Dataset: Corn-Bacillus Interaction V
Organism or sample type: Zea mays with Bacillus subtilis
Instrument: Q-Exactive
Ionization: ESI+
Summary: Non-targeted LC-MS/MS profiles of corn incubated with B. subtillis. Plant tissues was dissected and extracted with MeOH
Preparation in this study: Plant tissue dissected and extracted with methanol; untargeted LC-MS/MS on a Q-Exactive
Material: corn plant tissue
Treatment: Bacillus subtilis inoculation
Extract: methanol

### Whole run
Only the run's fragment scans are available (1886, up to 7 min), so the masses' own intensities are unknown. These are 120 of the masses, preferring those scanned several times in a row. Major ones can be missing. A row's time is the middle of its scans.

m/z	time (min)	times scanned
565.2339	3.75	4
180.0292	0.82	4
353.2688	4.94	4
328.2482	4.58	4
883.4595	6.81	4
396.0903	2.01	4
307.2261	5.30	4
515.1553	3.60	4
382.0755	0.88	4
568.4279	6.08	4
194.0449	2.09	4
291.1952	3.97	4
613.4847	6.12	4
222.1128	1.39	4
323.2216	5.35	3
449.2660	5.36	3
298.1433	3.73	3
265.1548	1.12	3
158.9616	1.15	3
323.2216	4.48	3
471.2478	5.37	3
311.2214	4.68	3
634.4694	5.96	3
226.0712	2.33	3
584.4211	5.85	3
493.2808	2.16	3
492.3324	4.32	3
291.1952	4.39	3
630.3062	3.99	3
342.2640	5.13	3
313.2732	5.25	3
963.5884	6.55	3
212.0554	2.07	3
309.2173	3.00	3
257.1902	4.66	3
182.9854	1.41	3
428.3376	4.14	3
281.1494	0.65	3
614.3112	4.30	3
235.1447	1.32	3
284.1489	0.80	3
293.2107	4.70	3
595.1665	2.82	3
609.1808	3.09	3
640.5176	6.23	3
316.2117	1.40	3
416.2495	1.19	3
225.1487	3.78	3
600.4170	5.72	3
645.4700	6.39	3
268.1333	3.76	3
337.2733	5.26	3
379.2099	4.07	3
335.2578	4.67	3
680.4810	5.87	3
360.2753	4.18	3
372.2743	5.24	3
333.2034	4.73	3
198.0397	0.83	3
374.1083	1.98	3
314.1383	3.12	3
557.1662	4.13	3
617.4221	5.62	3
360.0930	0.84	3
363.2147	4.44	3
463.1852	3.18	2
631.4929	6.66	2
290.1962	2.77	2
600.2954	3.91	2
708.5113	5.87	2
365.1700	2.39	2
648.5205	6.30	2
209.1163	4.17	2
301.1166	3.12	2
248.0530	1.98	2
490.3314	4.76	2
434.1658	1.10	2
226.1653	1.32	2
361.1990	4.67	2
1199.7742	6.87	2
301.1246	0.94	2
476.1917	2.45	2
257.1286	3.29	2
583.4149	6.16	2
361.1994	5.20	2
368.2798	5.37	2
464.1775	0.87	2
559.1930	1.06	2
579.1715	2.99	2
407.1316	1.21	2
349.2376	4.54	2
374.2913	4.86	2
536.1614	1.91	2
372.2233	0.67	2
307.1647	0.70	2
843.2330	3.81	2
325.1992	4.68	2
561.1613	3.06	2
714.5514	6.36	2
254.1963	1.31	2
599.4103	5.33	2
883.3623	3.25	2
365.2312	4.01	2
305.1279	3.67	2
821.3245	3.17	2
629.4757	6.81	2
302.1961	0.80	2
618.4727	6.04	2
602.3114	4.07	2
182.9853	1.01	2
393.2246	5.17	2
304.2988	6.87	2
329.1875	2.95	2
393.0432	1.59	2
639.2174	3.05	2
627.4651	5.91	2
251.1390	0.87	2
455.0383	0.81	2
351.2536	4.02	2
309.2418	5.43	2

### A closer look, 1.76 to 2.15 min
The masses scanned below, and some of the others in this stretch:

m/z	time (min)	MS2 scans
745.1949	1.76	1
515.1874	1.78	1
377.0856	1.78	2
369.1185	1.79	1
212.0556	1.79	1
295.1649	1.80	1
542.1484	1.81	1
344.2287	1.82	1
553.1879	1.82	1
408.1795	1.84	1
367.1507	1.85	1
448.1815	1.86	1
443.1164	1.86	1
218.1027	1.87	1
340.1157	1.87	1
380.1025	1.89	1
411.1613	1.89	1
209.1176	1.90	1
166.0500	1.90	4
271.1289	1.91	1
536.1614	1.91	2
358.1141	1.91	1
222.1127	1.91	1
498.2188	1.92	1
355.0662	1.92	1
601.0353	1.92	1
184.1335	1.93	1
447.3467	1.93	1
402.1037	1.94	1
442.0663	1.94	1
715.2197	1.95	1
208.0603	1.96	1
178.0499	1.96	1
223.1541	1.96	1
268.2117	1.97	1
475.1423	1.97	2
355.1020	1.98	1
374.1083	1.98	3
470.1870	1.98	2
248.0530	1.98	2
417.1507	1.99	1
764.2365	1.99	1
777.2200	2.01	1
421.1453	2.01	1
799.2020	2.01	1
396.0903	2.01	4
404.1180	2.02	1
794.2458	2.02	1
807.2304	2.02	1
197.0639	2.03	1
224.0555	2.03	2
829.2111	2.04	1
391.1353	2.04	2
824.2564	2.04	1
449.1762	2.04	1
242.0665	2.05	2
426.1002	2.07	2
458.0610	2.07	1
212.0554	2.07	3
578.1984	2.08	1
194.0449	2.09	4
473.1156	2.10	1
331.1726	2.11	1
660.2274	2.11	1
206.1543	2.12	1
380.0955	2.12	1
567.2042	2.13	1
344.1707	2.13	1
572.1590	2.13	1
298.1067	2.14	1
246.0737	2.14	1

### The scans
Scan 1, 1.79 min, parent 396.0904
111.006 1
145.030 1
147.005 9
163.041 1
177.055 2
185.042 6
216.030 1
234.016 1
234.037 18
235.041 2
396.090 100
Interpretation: [M+Na]+ of C15H19NO10; a weak lead is DIMBOA + O-Hex, COc1ccc2c(c1)OC(OC1OC(CO)C(O)C(O)C1O)C(=O)N2O or something close to it.
Peak assignments: 147.005: C6H4NaO3+ | 177.055: C10H9O3+ | 185.042: C6H10NaO5+ | 216.030: C11H6NO4+ | 234.037: C9H9NNaO5+ | 396.090: C15H19NNaO10+ precursor

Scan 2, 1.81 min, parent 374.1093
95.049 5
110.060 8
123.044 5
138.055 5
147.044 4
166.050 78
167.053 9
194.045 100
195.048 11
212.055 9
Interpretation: Comes out with scan 1, and the two masses fit one molecule, C15H19NO10, as [M+Na]+ there and [M+H]+ here. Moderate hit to DIMBOA + O-Hex, COc1ccc2c(c1)OC(OC1OC(CO)C(O)C(O)C1O)C(=O)N2O; C15H19NO10 as [M+H]+. The formula is firmer than the structure.
Peak assignments: 95.049: C6H7O+ | 110.060: C6H8NO+ | 138.055: C7H8NO2+ | 166.050: C8H8NO3+ | 194.045: C9H8NO4+ | 212.055: C9H10NO5+

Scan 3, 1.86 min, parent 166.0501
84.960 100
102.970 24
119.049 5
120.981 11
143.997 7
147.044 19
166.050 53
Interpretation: Ion formula C8H8NO3+; adduct and structure open. Possibly formed in the source. Some main peaks are unassigned, so the spectrum may be mixed.

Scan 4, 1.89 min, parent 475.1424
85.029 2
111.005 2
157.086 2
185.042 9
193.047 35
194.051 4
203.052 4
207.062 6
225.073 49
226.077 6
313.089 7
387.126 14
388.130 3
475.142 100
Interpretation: Ion C18H28NaO13+, likely [M+Na]+ of C18H28O13; structure open.
Peak assignments: 85.029: C4H5O2+ | 111.005: C3H4NaO3+ | 157.086: C8H13O3+ | 185.042: C6H10NaO5+ | 193.047: C8H10NaO4+ | 203.052: C6H12NaO6+ | 207.062: C9H12NaO4+ | 225.073: C9H14NaO5+ | 313.089: C12H18NaO8+ | 387.126: C15H24NaO10+ | 475.142: C18H28NaO13+ precursor

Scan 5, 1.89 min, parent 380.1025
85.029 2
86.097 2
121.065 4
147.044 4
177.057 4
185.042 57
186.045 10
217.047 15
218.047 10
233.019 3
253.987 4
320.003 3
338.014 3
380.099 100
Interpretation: Ion C16H20NaO9+, likely [M+Na]+ of C16H20O9; structure open. The selected precursor is its M+1 isotope peak.

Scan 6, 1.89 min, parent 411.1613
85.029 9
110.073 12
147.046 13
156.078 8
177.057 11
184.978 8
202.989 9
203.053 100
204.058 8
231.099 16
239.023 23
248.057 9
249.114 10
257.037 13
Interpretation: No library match. No confident formula. Neutral losses: C6H12O6 to 231.099. Fragments with one fitting formula: 85.029 C4H5O2+.

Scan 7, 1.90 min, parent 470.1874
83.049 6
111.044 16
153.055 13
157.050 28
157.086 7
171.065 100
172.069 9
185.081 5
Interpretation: Comes out with scan 4, and together they fit one molecule, C18H28O13, as [M+Na]+ there and [M+NH4]+ here. So this ion is probably C18H32NO13+.
Peak assignments: 83.049: C5H7O+ | 111.044: C6H7O2+ | 153.055: C8H9O3+ | 157.050: C7H9O4+ | 157.086: C8H13O3+ | 171.065: C8H11O4+ | 185.081: C9H13O4+

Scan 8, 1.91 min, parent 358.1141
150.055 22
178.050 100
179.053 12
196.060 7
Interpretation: Likely HMBOA + O-Hex, COc1ccc2c(c1)OC(OC1OC(CO)C(O)C(O)C1O)C(=O)N2 or a close isomer (C15H19NO9, [M+H]+).
Peak assignments: 150.055: C8H8NO2+ | 178.050: C9H8NO3+ | 196.060: C9H10NO4+

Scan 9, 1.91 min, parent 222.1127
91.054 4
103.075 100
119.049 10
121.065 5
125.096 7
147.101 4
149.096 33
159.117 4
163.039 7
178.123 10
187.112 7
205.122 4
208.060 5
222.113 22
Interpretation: Ion formula C12H16NO3+; adduct and structure open.
Peak assignments: 91.054: C7H7+ | 103.075: C5H11O2+ | 119.049: C8H7O+ | 121.065: C8H9O+ | 125.096: C8H13O+ | 149.096: C10H13O+ | 163.039: C9H7O3+ | 178.123: C11H16NO+ | 222.113: C12H16NO3+ precursor

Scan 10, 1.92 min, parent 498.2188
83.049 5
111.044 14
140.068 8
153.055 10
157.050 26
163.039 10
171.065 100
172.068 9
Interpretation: Ion C20H36NO13+, likely [M+NH4]+ of C20H32O13; structure open.
Peak assignments: 83.049: C5H7O+ | 111.044: C6H7O2+ | 153.055: C8H9O3+ | 157.050: C7H9O4+ | 163.039: C9H7O3+ | 171.065: C8H11O4+

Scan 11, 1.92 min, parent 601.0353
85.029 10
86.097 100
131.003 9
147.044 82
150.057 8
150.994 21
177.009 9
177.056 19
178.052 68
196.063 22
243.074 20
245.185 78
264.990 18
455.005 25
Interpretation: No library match. No confident formula. Fragments with one fitting formula: 86.097 C5H12N+, 85.029 C4H5O2+. Commonly read as 86.097 (leucine or isoleucine immonium), though other structures fit.

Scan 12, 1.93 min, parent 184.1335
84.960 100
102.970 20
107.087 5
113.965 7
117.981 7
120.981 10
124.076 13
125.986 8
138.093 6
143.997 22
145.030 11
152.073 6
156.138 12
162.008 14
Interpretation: Ion formula C10H18NO2+; adduct and structure open. Another ion of the same compound would help confirm this. Some main peaks are unassigned, so the spectrum may be mixed.

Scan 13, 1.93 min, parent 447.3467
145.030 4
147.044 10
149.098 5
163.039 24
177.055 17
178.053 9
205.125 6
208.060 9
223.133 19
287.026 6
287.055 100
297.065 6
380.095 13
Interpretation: Best ion formula, uncertain: C28H47O4+. Some main peaks are unassigned, so the spectrum may be mixed.

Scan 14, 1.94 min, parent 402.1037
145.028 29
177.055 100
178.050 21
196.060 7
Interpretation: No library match. Tentative formulas, best first: C16H20NO11+, score 0.77; C17H24NO6S2+, score 0.11. Under C16H20NO11+: fragments: 196.060 C9H10NO4+, 178.050 C9H8NO3+, 177.055 C10H9O3+, 145.028 C9H5O2+.

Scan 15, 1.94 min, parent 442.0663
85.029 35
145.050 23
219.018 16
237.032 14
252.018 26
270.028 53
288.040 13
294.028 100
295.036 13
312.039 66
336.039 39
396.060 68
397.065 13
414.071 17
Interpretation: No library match. Tentative formulas, best first: C20H18ClNNaO7+, score 0.45. Neutral losses: CO to 414.071, CH2O2 to 396.060. Fragments with one fitting formula: 85.029 C4H5O2+.

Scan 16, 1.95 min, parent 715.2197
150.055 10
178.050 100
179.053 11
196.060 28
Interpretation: Appears at about the same time as scan 8, and together they fit one molecule, C15H19NO9, as [M+H]+ there and [2M+H]+ here. That would make the ion C30H39N2O18+.
Peak assignments: 150.055: C8H8NO2+ | 178.050: C9H8NO3+ | 196.060: C9H10NO4+

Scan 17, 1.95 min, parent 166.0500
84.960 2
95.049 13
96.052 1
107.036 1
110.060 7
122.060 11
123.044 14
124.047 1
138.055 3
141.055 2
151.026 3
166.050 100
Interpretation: Formula C8H7NO3, ion [M+H]+. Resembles Coixol (COc1ccc2[nH]c(=O)oc2c1) but not peak for peak; possibly an isomer.
Peak assignments: 95.049: C6H7O+ | 110.060: C6H8NO+ | 122.060: C7H8NO+ | 123.044: C7H7O2+ | 138.055: C7H8NO2+ | 151.026: C7H5NO3+• | 166.050: C8H8NO3+ precursor

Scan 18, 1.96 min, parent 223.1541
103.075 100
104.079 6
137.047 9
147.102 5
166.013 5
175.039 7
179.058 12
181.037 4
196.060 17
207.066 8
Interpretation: Likely Tetraglyme, COCCOCCOCCOCCOC or a close isomer (C10H22O5, [M+H]+).
Peak assignments: 103.075: C5H11O2+ | 147.102: C7H15O3+
Candidates for C10H22O5 [M+H]+, with the chance of each: Tetraglyme, COCCOCCOCCOCCOC (48%) | not listed (52%)

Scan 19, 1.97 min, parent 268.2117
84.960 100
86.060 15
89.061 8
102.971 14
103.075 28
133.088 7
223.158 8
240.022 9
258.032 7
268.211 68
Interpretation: Best ion formula, uncertain: C12H30NO5+. This scan alone may not settle the call.

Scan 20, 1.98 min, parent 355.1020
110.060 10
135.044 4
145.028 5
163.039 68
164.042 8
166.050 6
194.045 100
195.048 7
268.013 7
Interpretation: Ion formula C16H19O9+; adduct and structure open. Some main peaks are unassigned, so the spectrum may be mixed.

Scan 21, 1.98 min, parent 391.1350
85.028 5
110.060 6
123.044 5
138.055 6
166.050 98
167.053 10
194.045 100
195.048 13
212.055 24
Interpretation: Comes out with scan 1, and the two masses fit one molecule, C15H19NO10, as [M+Na]+ there and [M+NH4]+ here. DIMBOA + O-Hex, COc1ccc2c(c1)OC(OC1OC(CO)C(O)C(O)C1O)C(=O)N2O or a close isomer (C15H19NO10, [M+NH4]+). Likely class: Organooxygen compounds.
Peak assignments: 85.028: C4H5O2+ | 110.060: C6H8NO+ | 123.044: C7H7O2+ | 138.055: C7H8NO2+ | 166.050: C8H8NO3+ | 194.045: C9H8NO4+ | 212.055: C9H10NO5+

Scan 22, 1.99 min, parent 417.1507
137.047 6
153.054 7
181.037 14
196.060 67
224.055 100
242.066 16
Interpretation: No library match. Tentative formulas, best first: C17H25N2O10+, score 0.53. The first would be C17H24N2O10 as [M+H]+. Under C17H25N2O10+: assigned ions: 242.066 C10H12NO6+, 224.055 C10H10NO5+, 196.060 C9H10NO4+, 153.054 C8H9O3+.

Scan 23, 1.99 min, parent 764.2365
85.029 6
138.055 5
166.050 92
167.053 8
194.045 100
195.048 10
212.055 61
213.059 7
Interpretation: Elutes with scan 21, and together they fit one molecule, C15H19NO10, as [M+NH4]+ there and [2M+NH4]+ here. The ion is then C30H42N3O20+.
Peak assignments: 85.029: C4H5O2+ | 138.055: C7H8NO2+ | 166.050: C8H8NO3+ | 194.045: C9H8NO4+ | 212.055: C9H10NO5+

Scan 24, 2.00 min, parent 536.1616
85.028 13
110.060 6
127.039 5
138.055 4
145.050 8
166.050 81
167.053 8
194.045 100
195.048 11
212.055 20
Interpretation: Ion formula C21H30NO15+; adduct and structure open.
Peak assignments: 85.028: C4H5O2+ | 110.060: C6H8NO+ | 127.039: C6H7O3+ | 138.055: C7H8NO2+ | 145.050: C6H9O4+ | 166.050: C8H8NO3+ | 194.045: C9H8NO4+ | 212.055: C9H10NO5+

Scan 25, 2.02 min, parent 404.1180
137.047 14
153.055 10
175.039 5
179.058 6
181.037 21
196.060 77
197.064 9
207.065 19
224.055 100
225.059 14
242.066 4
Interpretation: [M+H]+ of C16H21NO11; a weak lead is COc1ccc2c(c1OC)OC(OC1OC(CO)C(O)C(O)C1O)C(=O)N2O or something close to it. Likely class: Organooxygen compounds.
Peak assignments: 137.047: C7H7NO2+• | 153.055: C8H9O3+ | 175.039: C10H7O3+ | 181.037: C8H7NO4+• | 196.060: C9H10NO4+ | 207.065: C11H11O4+ | 224.055: C10H10NO5+ | 242.066: C10H12NO6+

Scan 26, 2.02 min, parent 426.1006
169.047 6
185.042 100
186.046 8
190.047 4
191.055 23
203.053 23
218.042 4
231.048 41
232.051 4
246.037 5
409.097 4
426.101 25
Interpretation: Comes out with scan 25, and the two masses fit one molecule, C16H21NO11, as [M+H]+ there and [M+Na]+ here. So this ion is probably C16H21NNaO11+.
Peak assignments: 169.047: C6H10NaO4+ | 185.042: C6H10NaO5+ | 190.047: C8H9NNaO3+ | 191.055: C7H11O6+ | 203.053: C6H12NaO6+ | 218.042: C9H9NNaO4+ | 231.048: C7H12NaO7+ | 246.037: C10H9NNaO5+ | 426.101: C16H21NNaO11+ precursor
Candidates for C16H21NO11 [M+Na]+, with the chance of each: COc1ccc2c(c1OC)OC(OC1OC(CO)C(O)C(O)C1O)C(=O)N2O (46%) | COc1ccc2c(c1)OC(O)(C1(O)C(O)OC(CO)C(O)C1O)C(=O)N2OC (5%) | COc1cc2c(cc1OC)N(O)C(=O)C(OC1OC(CO)C(O)C(O)C1O)O2 (in silico) (4%) | COc1c(CO)ccc2c1OC(OC1OC(CO)C(O)C(O)C1O)C(=O)N2O (4%) | not listed (41%)

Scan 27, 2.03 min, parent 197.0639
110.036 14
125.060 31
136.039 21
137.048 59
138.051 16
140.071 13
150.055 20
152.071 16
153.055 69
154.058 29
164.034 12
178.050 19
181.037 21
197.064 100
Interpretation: Ion C9H10NO4+, likely [M+H]+ of C9H9NO4; structure open. The selected precursor is its M+1 isotope peak.

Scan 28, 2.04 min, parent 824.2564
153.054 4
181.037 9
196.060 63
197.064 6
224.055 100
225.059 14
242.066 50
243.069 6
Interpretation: Elutes with scan 25, and the two masses fit one molecule, C16H21NO11, as [M+H]+ there and [2M+NH4]+ here. The ion is then C32H46N3O22+.
Peak assignments: 153.054: C8H9O3+ | 196.060: C9H10NO4+ | 224.055: C10H10NO5+ | 242.066: C10H12NO6+

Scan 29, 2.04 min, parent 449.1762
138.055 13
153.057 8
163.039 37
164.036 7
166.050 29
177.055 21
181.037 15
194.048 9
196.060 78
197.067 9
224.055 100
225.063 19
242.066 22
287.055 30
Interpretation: Ion C18H29N2O11+, likely [M+NH4]+ of C18H25NO11; structure open. This scan alone may not settle the call.
Peak assignments: 138.055: C7H8NO2+ | 163.039: C9H7O3+ | 166.050: C8H8NO3+ | 177.055: C10H9O3+ | 181.037: C8H7NO4+• | 196.060: C9H10NO4+ | 224.055: C10H10NO5+ | 225.063: C10H11NO5+• | 242.066: C10H12NO6+ | 287.055: C15H11O6+

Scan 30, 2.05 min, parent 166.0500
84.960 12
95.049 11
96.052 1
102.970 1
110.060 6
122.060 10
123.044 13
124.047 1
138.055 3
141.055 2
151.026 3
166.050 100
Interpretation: Ion formula C8H8NO3+; adduct and structure open. Possibly formed in the source.
Peak assignments: 95.049: C6H7O+ | 110.060: C6H8NO+ | 122.060: C7H8NO+ | 123.044: C7H7O2+ | 138.055: C7H8NO2+ | 151.026: C7H5NO3+• | 166.050: C8H8NO3+ precursor

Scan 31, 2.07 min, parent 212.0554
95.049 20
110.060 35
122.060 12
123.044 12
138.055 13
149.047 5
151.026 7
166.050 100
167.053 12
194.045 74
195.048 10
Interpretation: Ion formula C9H10NO5+; adduct and structure open.
Peak assignments: 95.049: C6H7O+ | 110.060: C6H8NO+ | 122.060: C7H8NO+ | 123.044: C7H7O2+ | 138.055: C7H8NO2+ | 166.050: C8H8NO3+ | 194.045: C9H8NO4+

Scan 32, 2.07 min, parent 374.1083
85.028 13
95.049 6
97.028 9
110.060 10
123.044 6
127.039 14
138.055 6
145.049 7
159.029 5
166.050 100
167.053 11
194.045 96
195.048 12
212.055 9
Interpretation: Comes out with scan 21, and the two masses fit one molecule, C15H19NO10, as [M+NH4]+ there and [M+H]+ here. Level 3: C15H19NO10 | [M+H]+ | DIMBOA + O-Hex or isomer | COc1ccc2c(c1)OC(OC1OC(CO)C(O)C(O)C1O)C(=O)N2O. Compound class: Organooxygen compounds.
Peak assignments: 85.028: C4H5O2+ | 95.049: C6H7O+ | 110.060: C6H8NO+ | 138.055: C7H8NO2+ | 166.050: C8H8NO3+ | 194.045: C9H8NO4+ | 212.055: C9H10NO5+

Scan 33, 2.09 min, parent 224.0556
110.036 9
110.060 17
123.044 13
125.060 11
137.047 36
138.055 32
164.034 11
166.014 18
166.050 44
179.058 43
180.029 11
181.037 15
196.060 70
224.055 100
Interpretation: Ion formula C10H10NO5+; adduct and structure open. Possibly formed in the source.
Peak assignments: 110.036: C6H6O2+• | 110.060: C6H8NO+ | 123.044: C7H7O2+ | 125.060: C7H9O2+ | 137.047: C7H7NO2+• | 138.055: C7H8NO2+ | 164.034: C8H6NO3+ | 166.014: C7H4NO4+ | 166.050: C8H8NO3+ | 179.058: C9H9NO3+• | 180.029: C8H6NO4+ | 181.037: C8H7NO4+• | 196.060: C9H10NO4+ | 224.055: C10H10NO5+ precursor

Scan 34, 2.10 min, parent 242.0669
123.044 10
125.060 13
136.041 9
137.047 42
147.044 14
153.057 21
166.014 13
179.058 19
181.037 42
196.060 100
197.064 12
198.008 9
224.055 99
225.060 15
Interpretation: Ion C10H12NO6+, likely [M+H]+ of C10H11NO6; structure open.
Peak assignments: 123.044: C7H7O2+ | 125.060: C7H9O2+ | 137.047: C7H7NO2+• | 147.044: C9H7O2+ | 166.014: C7H4NO4+ | 179.058: C9H9NO3+• | 181.037: C8H7NO4+• | 196.060: C9H10NO4+ | 224.055: C10H10NO5+
Candidates for C10H11NO6 [M+H]+, with the chance of each: 2,4-Dihydroxy-7,8-dimethoxy-2H-1,4-benzoxazin-3(4H)-one, COc1ccc2c(c1OC)OC(O)C(=O)N2O (15%) | 2,4-Dihydroxy-6,7-dimethoxy-2H-1,4-benzoxazin-3(4H)-one, COc1cc2c(cc1OC)N(O)C(=O)C(O)O2 (8%) | COc1cc(CC(=O)O)c([N+](=O)[O-])cc1OC (4%) | not listed (73%)

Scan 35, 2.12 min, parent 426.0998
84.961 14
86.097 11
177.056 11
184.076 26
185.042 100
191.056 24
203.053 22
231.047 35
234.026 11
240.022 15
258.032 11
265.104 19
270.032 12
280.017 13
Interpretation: Elutes with scan 25, and together they fit one molecule, C16H21NO11, as [M+H]+ there and [M+Na]+ here. So this ion is probably C16H21NNaO11+.
Peak assignments: 86.097: C5H12N+ | 184.076: C12H10NO+ | 185.042: C6H10NaO5+ | 191.056: C7H11O6+ | 203.053: C6H12NaO6+ | 231.047: C7H12NaO7+ | 265.104: C12H18NaO5+
Candidates for C16H21NO11 [M+Na]+, with the chance of each: COc1ccc2c(c1OC)OC(OC1OC(CO)C(O)C(O)C1O)C(=O)N2O (42%) | COc1ccc2c(c1)OC(O)(C1(O)C(O)OC(CO)C(O)C1O)C(=O)N2OC (4%) | COc1cc2c(cc1OC)N(O)C(=O)C(OC1OC(CO)C(O)C(O)C1O)O2 (in silico) (3%) | COc1c(CO)ccc2c1OC(OC1OC(CO)C(O)C(O)C1O)C(=O)N2O (3%) | not listed (48%)

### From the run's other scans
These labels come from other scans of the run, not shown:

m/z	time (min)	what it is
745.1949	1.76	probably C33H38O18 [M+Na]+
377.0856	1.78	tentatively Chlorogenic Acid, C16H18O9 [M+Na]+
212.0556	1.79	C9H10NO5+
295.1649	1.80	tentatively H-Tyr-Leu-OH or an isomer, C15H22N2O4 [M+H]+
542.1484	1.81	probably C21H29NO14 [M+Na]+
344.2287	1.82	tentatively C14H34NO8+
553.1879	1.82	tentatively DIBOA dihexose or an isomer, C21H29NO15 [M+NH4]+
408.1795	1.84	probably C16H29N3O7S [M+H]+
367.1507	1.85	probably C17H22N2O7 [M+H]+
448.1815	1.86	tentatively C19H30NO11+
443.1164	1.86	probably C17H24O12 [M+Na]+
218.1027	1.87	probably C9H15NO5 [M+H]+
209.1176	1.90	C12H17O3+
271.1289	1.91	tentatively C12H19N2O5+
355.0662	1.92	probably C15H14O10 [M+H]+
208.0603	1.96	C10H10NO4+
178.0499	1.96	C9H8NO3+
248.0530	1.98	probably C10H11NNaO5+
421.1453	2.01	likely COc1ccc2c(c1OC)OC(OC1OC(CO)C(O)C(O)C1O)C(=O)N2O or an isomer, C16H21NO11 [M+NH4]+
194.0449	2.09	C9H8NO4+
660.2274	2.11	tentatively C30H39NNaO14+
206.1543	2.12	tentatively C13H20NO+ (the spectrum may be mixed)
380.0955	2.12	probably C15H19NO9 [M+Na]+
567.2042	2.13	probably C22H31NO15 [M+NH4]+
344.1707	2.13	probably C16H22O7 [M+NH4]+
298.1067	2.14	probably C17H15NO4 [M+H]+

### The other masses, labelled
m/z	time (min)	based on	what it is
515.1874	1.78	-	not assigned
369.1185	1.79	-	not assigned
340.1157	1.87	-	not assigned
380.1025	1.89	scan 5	perhaps an isotope peak of C16H20NaO9+
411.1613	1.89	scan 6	not assigned
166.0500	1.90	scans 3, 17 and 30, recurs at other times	tentatively Coixol or an isomer, C8H7NO3 [M+H]+ (perhaps background, or a peak's tail)
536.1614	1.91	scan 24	C21H30NO15+
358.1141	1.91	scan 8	likely HMBOA + O-Hex or an isomer, C15H19NO9 [M+H]+
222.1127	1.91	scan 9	C12H16NO3+
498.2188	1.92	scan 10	probably C20H32O13 [M+NH4]+
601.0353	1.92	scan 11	not assigned
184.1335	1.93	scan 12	probably C10H18NO2+ (the spectrum may be mixed)
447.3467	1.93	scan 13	tentatively C28H47O4+ (the spectrum may be mixed)
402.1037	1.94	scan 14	not assigned
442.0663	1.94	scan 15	not assigned
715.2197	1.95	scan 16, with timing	probably [2M+H]+ of the molecule that gives 358.1141 (likely HMBOA + O-Hex or an isomer)
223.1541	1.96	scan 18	likely Tetraglyme or an isomer, C10H22O5 [M+H]+, usually a lab contaminant
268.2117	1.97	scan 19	tentatively C12H30NO5+
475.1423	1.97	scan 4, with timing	probably [M+Na]+ of the molecule that gives 470.1870 (C18H28O13)
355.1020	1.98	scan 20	probably C16H19O9+ (the spectrum may be mixed)
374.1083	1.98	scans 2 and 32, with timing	probably [M+H]+ of the molecule that gives 391.1353 (DIMBOA + O-Hex or an isomer)
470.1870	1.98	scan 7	probably C18H28O13 [M+NH4]+
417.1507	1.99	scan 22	not assigned
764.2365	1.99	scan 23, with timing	probably [2M+NH4]+ of the molecule that gives 391.1353 (DIMBOA + O-Hex or an isomer)
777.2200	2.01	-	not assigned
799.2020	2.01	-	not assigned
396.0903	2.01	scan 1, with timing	probably [M+Na]+ of the molecule that gives 391.1353 (DIMBOA + O-Hex or an isomer)
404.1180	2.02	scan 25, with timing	probably [M+H]+ of the molecule that gives 421.1453 (C16H21NO11)
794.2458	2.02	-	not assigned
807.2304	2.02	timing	probably [2M+H]+ of the molecule that gives 421.1453 (C16H21NO11)
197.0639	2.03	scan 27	perhaps an isotope peak of C9H10NO4+
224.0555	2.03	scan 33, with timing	probably [M+H-H2O]+ of the molecule that gives 242.0665 (C10H11NO6)
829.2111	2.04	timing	probably [2M+Na]+ of the molecule that gives 421.1453 (C16H21NO11)
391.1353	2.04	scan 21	DIMBOA + O-Hex or an isomer, C15H19NO10 [M+NH4]+
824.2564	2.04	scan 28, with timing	probably [2M+NH4]+ of the molecule that gives 421.1453 (C16H21NO11)
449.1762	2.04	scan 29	probably C18H25NO11 [M+NH4]+
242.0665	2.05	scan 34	probably C10H11NO6 [M+H]+
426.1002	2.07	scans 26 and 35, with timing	probably [M+Na]+ of the molecule that gives 421.1453 (C16H21NO11)
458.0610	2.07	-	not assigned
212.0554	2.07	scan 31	C9H10NO5+
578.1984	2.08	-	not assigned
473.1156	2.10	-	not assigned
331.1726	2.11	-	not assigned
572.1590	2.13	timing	probably [M+Na]+ of the molecule that gives 567.2042 (C22H31NO15)
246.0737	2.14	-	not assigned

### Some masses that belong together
- At 1.91 min, 2 masses probably come from one molecule, likely HMBOA + O-Hex or an isomer (C15H19NO9): 358.1141 [M+H]+ and 715.2197 [2M+H]+.
- At 1.98 min, 2 masses probably come from one molecule, C18H28O13: 470.1870 [M+NH4]+ and 475.1423 [M+Na]+.
- At 2.01 min, 6 masses probably come from one molecule, likely COc1ccc2c(c1OC)OC(OC1OC(CO)C(O)C(O)C1O)C(=O)N2O or an isomer (C16H21NO11): 421.1453 [M+NH4]+, 404.1180 [M+H]+, 426.1002 [M+Na]+, 807.2304 [2M+H]+, 829.2111 [2M+Na]+ and 824.2564 [2M+NH4]+.
- At 2.04 min, 4 masses probably come from one molecule, DIMBOA + O-Hex or an isomer (C15H19NO10): 391.1353 [M+NH4]+, 374.1083 [M+H]+, 396.0903 [M+Na]+ and 764.2365 [2M+NH4]+.
- At 2.05 min, 2 masses probably come from one molecule, C10H11NO6: 242.0665 [M+H]+ and 224.0555 [M+H-H2O]+.
- At 2.13 min, 2 masses probably come from one molecule, C22H31NO15: 567.2042 [M+NH4]+ and 572.1590 [M+Na]+.